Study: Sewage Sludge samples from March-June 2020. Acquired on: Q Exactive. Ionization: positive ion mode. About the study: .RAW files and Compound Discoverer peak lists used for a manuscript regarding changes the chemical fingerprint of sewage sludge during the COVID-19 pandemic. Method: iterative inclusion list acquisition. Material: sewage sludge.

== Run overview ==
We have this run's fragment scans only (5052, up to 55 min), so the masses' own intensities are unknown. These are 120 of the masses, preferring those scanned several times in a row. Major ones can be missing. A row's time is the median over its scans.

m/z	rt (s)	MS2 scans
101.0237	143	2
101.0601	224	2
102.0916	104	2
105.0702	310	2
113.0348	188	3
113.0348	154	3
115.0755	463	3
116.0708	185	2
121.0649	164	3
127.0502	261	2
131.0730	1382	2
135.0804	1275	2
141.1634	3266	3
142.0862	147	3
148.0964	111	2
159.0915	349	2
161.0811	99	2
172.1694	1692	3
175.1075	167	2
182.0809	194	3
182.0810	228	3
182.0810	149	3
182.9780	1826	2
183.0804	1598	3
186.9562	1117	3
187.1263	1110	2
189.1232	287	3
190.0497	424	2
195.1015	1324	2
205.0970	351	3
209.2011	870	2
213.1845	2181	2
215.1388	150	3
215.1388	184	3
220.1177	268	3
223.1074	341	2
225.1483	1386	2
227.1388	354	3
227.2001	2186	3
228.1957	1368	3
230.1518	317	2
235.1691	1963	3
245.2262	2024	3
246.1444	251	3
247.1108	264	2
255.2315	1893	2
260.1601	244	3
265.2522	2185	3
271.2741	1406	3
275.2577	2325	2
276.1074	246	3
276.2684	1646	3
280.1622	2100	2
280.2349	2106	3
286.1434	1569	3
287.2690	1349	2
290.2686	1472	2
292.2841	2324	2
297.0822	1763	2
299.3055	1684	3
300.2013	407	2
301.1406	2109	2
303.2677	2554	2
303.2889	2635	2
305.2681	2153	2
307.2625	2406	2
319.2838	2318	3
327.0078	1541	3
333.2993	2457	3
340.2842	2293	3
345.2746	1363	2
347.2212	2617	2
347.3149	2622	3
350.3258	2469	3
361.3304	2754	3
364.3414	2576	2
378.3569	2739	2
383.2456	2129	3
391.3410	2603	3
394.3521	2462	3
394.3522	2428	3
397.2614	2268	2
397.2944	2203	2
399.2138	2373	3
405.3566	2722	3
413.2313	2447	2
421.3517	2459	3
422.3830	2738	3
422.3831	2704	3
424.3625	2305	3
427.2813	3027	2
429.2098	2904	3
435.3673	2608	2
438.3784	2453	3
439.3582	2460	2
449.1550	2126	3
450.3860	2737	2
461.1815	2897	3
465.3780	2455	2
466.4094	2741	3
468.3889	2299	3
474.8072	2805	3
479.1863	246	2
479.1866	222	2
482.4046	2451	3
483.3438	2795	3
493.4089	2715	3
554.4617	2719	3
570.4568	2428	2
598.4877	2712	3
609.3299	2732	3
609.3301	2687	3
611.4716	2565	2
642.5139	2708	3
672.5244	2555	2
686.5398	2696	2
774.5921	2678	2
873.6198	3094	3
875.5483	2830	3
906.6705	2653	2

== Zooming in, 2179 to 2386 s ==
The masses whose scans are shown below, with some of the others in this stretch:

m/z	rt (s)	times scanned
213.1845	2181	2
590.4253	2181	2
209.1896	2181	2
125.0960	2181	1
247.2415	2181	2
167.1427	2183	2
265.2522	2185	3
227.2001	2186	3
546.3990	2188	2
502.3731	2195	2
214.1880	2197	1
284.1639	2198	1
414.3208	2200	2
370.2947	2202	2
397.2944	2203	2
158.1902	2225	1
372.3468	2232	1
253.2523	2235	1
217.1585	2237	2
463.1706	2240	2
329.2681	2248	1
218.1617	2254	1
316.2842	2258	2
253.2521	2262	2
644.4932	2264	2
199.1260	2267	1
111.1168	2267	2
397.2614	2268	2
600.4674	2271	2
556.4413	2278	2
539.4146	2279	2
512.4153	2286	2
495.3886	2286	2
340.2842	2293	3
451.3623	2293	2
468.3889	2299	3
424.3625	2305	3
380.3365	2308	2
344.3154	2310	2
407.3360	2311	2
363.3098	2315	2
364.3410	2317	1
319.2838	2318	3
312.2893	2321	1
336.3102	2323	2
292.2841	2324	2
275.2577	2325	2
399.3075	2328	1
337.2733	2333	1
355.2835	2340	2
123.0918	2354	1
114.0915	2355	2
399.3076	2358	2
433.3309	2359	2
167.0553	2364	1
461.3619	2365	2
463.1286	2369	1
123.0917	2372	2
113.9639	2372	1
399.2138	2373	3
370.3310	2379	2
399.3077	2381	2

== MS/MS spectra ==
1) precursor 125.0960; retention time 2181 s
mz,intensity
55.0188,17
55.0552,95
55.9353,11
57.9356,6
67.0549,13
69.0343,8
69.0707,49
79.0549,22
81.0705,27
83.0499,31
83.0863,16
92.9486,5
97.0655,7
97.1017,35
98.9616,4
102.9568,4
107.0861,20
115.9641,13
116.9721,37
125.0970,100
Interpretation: C8H13O+; most likely C8H12O as [M+H]+. No structure assigned. Estimated probability 0.76.
Peak formulas, by exact mass: 125.0970 precursor | 107.0861 C8H11+ loss of H2O | 97.1017 C7H13+ loss of CO | 97.0655 C6H9O+ loss of C2H4 | 83.0863 C6H11+ loss of C2H2O | 83.0499 C5H7O+ loss of C3H6 | 81.0705 C6H9+ loss of C2H4O | 79.0549 C6H7+ loss of C2H6O | 69.0707 C5H9+ loss of C3H4O | 69.0343 C4H5O+ loss of C4H8 | 67.0549 C5H7+ loss of C3H6O | 55.0552 C4H7+ loss of C4H6O | 55.0188 C3H3O+ loss of C5H10

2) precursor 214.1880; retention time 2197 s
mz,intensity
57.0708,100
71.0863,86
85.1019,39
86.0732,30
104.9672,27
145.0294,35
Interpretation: Ion formula probably C13H25O2+. The selected precursor is its M+1 isotope peak. Estimated probability 0.90.

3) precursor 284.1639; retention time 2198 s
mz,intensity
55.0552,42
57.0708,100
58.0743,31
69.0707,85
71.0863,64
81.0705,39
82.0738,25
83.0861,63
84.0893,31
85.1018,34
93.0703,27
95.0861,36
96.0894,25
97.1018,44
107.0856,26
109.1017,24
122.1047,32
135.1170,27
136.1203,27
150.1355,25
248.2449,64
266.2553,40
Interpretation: Ion formula probably C18H22NO2+. Estimated probability 0.77.
Peak formulas, by exact mass: 135.1170 C10H15+ | 109.1017 C8H13+ | 107.0856 C8H11+ | 97.1018 C7H13+ | 95.0861 C7H11+ | 93.0703 C7H9+ | 85.1018 C6H13+ | 83.0861 C6H11+ | 81.0705 C6H9+ | 71.0863 C5H11+ | 69.0707 C5H9+ | 57.0708 C4H9+ | 55.0552 C4H7+

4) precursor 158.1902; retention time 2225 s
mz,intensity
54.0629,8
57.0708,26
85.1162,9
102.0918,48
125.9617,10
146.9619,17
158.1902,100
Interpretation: Composition C10H24N+; not identified further.

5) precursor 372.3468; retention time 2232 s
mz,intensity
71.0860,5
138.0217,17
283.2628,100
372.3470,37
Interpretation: Composition C22H46NO3+; not identified further.

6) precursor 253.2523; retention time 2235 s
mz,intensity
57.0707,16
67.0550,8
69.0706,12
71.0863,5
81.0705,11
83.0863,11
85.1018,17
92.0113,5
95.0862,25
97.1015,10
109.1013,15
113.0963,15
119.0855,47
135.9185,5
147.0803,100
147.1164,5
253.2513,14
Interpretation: Ion formula probably C17H33O+.

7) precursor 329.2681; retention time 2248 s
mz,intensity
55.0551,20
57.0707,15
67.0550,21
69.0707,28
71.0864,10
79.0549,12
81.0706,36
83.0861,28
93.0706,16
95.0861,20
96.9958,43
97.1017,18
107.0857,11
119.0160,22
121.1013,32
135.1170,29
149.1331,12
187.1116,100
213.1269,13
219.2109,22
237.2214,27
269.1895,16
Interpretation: Composition C19H37O4+; not identified further. Estimated probability 1.00. Class: Glycerolipids.
Peak formulas, by exact mass: 237.2214 C16H29O+ loss of C3H8O3 | 219.2109 C16H27+ | 149.1331 C11H17+ | 135.1170 C10H15+ | 121.1013 C9H13+ | 107.0857 C8H11+ | 97.1017 C7H13+ | 95.0861 C7H11+ | 93.0706 C7H9+ | 83.0861 C6H11+ | 81.0706 C6H9+ | 79.0549 C6H7+ | 71.0864 C5H11+ | 69.0707 C5H9+ | 67.0550 C5H7+ | 57.0707 C4H9+ | 55.0551 C4H7+

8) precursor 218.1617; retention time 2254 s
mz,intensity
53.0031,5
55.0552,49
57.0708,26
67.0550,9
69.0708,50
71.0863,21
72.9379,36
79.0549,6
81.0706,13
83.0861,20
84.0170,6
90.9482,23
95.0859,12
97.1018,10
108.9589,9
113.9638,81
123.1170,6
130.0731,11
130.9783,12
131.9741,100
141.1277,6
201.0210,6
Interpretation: Ion formula probably C15H21O+. The selected precursor is its M+1 isotope peak.

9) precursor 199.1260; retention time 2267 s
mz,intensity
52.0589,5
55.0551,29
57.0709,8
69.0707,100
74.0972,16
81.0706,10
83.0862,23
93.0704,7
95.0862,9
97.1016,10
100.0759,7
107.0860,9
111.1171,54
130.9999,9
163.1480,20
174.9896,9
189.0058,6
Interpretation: Ion formula probably C10H19N2S+. Estimated probability 0.82.
Peak formulas, by exact mass: 111.1171 C8H15+ loss of C2H4N2S | 107.0860 C8H11+ loss of C2H8N2S | 97.1016 C7H13+ | 95.0862 C7H11+ | 93.0704 C7H9+ | 83.0862 C6H11+ | 81.0706 C6H9+ | 74.0972 C4H12N+ | 69.0707 C5H9+ | 57.0709 C4H9+ | 55.0551 C4H7+

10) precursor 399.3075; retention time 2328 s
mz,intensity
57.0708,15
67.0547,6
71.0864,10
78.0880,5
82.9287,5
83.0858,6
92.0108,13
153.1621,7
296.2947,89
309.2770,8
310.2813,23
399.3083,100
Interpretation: By mass alone: 83.0858 C6H11+, 67.0547 C5H7+. No confident formula. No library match.

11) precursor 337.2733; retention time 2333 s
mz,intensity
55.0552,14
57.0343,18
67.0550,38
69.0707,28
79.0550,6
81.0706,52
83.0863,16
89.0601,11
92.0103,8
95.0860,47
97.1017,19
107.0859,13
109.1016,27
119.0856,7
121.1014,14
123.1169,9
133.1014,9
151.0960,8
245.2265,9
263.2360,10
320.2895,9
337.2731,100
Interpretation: A weak lead: MG 18:2, C21H38O4, [M+H-H2O]+. Estimated probability 0.68.
Peak formulas, by exact mass: 337.2731 precursor | 245.2265 C18H29+ loss of C3H8O3 | 133.1014 C10H13+ | 123.1169 C9H15+ | 121.1014 C9H13+ | 119.0856 C9H11+ | 109.1016 C8H13+ | 107.0859 C8H11+ | 97.1017 C7H13+ | 95.0860 C7H11+ | 83.0863 C6H11+ | 81.0706 C6H9+ | 79.0550 C6H7+ | 69.0707 C5H9+ | 67.0550 C5H7+ | 57.0343 C3H5O+ | 55.0552 C4H7+

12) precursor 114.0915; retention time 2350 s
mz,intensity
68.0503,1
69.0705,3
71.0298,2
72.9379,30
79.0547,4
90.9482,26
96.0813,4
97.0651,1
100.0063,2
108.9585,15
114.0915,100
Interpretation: Ion formula probably C6H12NO+.

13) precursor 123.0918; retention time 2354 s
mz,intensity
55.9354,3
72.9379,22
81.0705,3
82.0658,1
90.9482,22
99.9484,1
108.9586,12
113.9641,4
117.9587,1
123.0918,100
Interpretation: Reads as inorganic or metal-containing ion. This scan alone may not settle the call. Estimated probability 0.78.

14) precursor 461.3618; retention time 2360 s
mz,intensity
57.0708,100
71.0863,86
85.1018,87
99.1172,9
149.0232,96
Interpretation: Tentatively CC(C)CCCCCCCCOC(=O)c1ccccc1C(=O)OCCCCCCCC(C)C or a related isomer (C29H48O4, [M+H]+). Estimated probability 0.51.
Peak formulas, by exact mass: 149.0232 C8H5O3+ | 99.1172 C7H15+ | 85.1018 C6H13+ | 71.0863 C5H11+ | 57.0708 C4H9+
Possible structures for C29H48O4 [M+H]+ (probability): CC(C)CCCCCCCCOC(=O)c1ccccc1C(=O)OCCCCCCCC(C)C, p=0.16 | 1-O-decyl 2-O-undecyl benzene-1,2-dicarboxylate, CCCCCCCCCCCOC(=O)c1ccccc1C(=O)OCCCCCCCCCC, p=0.08 | CC(C)CCCCCCCCCCOC(=O)c1ccccc1C(=O)OCCCCCC(C)C, p=0.05 | 1-O-decyl 2-O-(9-methyldecyl) benzene-1,2-dicarboxylate, CCCCCCCCCCOC(=O)c1ccccc1C(=O)OCCCCCCCCC(C)C, p=0.04 | 2-O-(8-methylnonyl) 1-O-undecyl benzene-1,2-dicarboxylate, CCCCCCCCCCCOC(=O)c1ccccc1C(=O)OCCCCCCCC(C)C, p=0.03 | not listed, p=0.64

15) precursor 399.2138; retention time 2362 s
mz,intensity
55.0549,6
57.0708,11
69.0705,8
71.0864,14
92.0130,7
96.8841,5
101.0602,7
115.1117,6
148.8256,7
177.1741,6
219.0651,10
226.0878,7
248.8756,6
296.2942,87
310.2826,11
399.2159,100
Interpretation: By mass alone: 115.1117 C7H15O+, 101.0602 C5H9O2+, 69.0705 C5H9+. No confident formula. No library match.

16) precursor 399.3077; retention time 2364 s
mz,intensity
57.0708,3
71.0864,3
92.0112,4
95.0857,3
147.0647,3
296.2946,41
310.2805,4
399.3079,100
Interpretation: Composition C21H44NaO5+; not identified further. Another ion of the same compound would help confirm this.

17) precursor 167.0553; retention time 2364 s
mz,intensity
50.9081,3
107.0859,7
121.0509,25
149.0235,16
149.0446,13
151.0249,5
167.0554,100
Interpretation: Precursor loses H2O to 149.0446, CH2O2 to 121.0509. By mass alone: 121.0509 C5H5N4+. No confident formula. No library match.

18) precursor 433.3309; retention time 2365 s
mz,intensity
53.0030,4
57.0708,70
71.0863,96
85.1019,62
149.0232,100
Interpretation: C27H45O4+; most likely C27H44O4 as [M+H]+. No structure assigned. Estimated probability 0.92. Class: Benzene and substituted derivatives.
Peak formulas, by exact mass: 149.0232 C8H5O3+ | 85.1019 C6H13+ | 71.0863 C5H11+ | 57.0708 C4H9+ | 53.0030 C3HO+
Possible structures for C27H44O4 [M+H]+ (probability): CC(C)CCCCCCCOC(=O)c1ccccc1C(=O)OCCCCCCC(C)C, p=0.14 | 2-O-decyl 1-O-nonyl benzene-1,2-dicarboxylate, CCCCCCCCCCOC(=O)c1ccccc1C(=O)OCCCCCCCCC, p=0.09 | not listed, p=0.77

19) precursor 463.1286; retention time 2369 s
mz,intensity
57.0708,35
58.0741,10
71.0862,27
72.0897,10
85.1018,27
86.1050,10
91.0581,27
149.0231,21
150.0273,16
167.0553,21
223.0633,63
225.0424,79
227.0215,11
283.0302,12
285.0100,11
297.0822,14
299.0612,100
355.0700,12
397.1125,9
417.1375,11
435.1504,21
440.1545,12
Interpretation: Reads as siloxane background ion. Estimated probability 0.78.

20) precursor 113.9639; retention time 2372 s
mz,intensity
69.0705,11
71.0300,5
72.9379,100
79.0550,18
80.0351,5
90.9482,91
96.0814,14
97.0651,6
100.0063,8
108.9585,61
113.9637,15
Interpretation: Likely iron adduct ion: FeC2H4NO+. Estimated probability 0.97.

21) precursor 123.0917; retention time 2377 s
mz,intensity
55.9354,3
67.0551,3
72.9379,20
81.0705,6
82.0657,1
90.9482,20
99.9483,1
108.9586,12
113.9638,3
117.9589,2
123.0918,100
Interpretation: Reads as inorganic or metal-containing ion. This scan alone may not settle the call. Estimated probability 0.78.

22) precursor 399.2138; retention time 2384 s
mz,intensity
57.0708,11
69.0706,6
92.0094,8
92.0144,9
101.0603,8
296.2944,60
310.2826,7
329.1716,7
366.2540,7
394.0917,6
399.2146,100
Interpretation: By mass alone: 101.0603 C5H9O2+, 69.0706 C5H9+. No confident formula. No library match.

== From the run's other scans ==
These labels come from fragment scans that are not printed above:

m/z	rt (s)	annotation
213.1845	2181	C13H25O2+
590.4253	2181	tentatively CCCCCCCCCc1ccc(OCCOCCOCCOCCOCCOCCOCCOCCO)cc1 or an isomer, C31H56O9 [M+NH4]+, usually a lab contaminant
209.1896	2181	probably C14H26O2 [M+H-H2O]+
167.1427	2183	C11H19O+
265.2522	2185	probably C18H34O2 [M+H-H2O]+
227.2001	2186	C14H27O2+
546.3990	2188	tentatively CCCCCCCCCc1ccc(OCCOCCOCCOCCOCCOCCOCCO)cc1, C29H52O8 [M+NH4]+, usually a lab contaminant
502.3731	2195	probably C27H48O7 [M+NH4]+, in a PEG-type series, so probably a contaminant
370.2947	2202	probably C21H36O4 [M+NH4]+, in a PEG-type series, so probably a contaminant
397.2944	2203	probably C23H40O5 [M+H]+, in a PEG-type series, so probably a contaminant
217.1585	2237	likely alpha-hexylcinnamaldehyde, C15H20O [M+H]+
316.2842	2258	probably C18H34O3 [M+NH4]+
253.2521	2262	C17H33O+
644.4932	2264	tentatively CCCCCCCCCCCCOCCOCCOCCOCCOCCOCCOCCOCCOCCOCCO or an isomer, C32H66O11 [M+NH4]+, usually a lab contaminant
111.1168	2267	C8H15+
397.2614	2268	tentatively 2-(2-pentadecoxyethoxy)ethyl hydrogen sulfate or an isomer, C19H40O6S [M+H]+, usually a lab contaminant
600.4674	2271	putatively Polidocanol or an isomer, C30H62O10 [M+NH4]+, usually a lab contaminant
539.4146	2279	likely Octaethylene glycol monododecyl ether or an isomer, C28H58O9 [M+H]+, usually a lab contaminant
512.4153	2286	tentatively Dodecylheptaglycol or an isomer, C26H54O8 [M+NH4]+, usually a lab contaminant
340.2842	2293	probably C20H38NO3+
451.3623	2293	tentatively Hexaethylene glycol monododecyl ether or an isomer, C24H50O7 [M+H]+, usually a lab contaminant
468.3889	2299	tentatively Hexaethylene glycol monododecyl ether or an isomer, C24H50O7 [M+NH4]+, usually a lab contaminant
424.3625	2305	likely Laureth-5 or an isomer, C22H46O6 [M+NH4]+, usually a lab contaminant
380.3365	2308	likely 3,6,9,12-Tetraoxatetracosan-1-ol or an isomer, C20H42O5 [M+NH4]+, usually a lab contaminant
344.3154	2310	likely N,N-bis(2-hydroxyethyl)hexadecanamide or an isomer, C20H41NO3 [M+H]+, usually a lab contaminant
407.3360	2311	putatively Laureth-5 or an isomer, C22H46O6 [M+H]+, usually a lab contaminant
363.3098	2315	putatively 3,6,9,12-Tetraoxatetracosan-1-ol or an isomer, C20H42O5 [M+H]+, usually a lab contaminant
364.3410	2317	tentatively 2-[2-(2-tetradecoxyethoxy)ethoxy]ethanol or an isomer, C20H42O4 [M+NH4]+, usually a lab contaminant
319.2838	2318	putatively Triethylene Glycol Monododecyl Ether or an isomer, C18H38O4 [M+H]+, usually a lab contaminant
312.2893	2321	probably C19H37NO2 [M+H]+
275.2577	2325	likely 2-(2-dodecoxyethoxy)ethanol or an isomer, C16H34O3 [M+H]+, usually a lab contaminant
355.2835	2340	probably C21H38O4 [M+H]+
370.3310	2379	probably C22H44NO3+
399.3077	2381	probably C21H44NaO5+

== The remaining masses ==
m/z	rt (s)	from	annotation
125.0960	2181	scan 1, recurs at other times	probably C8H12O [M+H]+ (perhaps background, or a peak's tail)
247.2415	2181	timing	probably [M+H-2H2O]+ of the molecule that gives 265.2522 (C18H34O2)
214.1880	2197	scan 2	perhaps an isotope peak of C13H25O2+
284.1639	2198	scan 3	tentatively C18H22NO2+
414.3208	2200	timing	probably [M+NH4]+ of the molecule that gives 397.2944 (C23H40O5), in a PEG-type series, so probably a contaminant
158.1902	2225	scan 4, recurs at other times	probably C10H24N+ (perhaps background, or a peak's tail)
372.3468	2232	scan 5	probably C22H46NO3+
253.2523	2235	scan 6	tentatively C17H33O+
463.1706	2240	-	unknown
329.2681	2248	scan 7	C19H37O4+
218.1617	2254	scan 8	perhaps an isotope peak of C15H21O+
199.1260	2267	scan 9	tentatively C10H19N2S+
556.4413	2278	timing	probably [M+NH4]+ of the molecule that gives 539.4146 (likely Octaethylene glycol monododecyl ether or an isomer), usually a lab contaminant
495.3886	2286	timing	probably [M+H]+ of the molecule that gives 512.4153 (tentatively Dodecylheptaglycol or an isomer), usually a lab contaminant
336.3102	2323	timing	probably [M+NH4]+ of the molecule that gives 319.2838 (putatively Triethylene Glycol Monododecyl Ether or an isomer), usually a lab contaminant
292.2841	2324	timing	probably [M+NH4]+ of the molecule that gives 275.2577 (likely 2-(2-dodecoxyethoxy)ethanol or an isomer), usually a lab contaminant
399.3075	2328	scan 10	unknown
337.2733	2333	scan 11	tentatively MG 18:2, C21H38O4 [M+H-H2O]+
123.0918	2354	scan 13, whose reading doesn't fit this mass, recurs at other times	unknown (perhaps background, or a peak's tail)
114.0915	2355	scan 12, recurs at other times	tentatively C6H12NO+ (perhaps background, or a peak's tail)
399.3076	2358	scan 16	probably C21H44NaO5+
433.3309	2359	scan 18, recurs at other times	probably C27H44O4 [M+H]+ (perhaps background, or a peak's tail)
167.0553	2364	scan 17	unknown
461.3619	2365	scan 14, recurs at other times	tentatively CC(C)CCCCCCCCOC(=O)c1ccccc1C(=O)OCCCCCCCC(C)C or an isomer, C29H48O4 [M+H]+, usually a lab contaminant (perhaps background, or a peak's tail)
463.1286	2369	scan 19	probably a siloxane background ion
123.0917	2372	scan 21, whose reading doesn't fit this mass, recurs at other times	unknown (perhaps background, or a peak's tail)
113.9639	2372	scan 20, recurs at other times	probably an iron adduct ion (perhaps background, or a peak's tail)
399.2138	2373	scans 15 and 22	unknown

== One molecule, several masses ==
- At 2185 s, 2 masses probably come from one molecule, C18H34O2: 265.2522 [M+H-H2O]+ and 247.2415 [M+H-2H2O]+.
- At 2203 s, 2 masses probably come from one molecule, C23H40O5, in a PEG-type series, so probably a contaminant: 397.2944 [M+H]+ and 414.3208 [M+NH4]+.
- At 2279 s, 2 masses probably come from one molecule, likely Octaethylene glycol monododecyl ether or an isomer (C28H58O9), usually a lab contaminant: 539.4146 [M+H]+ and 556.4413 [M+NH4]+.
- At 2286 s, 2 masses probably come from one molecule, tentatively Dodecylheptaglycol or an isomer (C26H54O8), usually a lab contaminant: 512.4153 [M+NH4]+ and 495.3886 [M+H]+.
- At 2318 s, 2 masses probably come from one molecule, putatively Triethylene Glycol Monododecyl Ether or an isomer (C18H38O4), usually a lab contaminant: 319.2838 [M+H]+ and 336.3102 [M+NH4]+.
- At 2325 s, 2 masses probably come from one molecule, likely 2-(2-dodecoxyethoxy)ethanol or an isomer (C16H34O3), usually a lab contaminant: 275.2577 [M+H]+ and 292.2841 [M+NH4]+.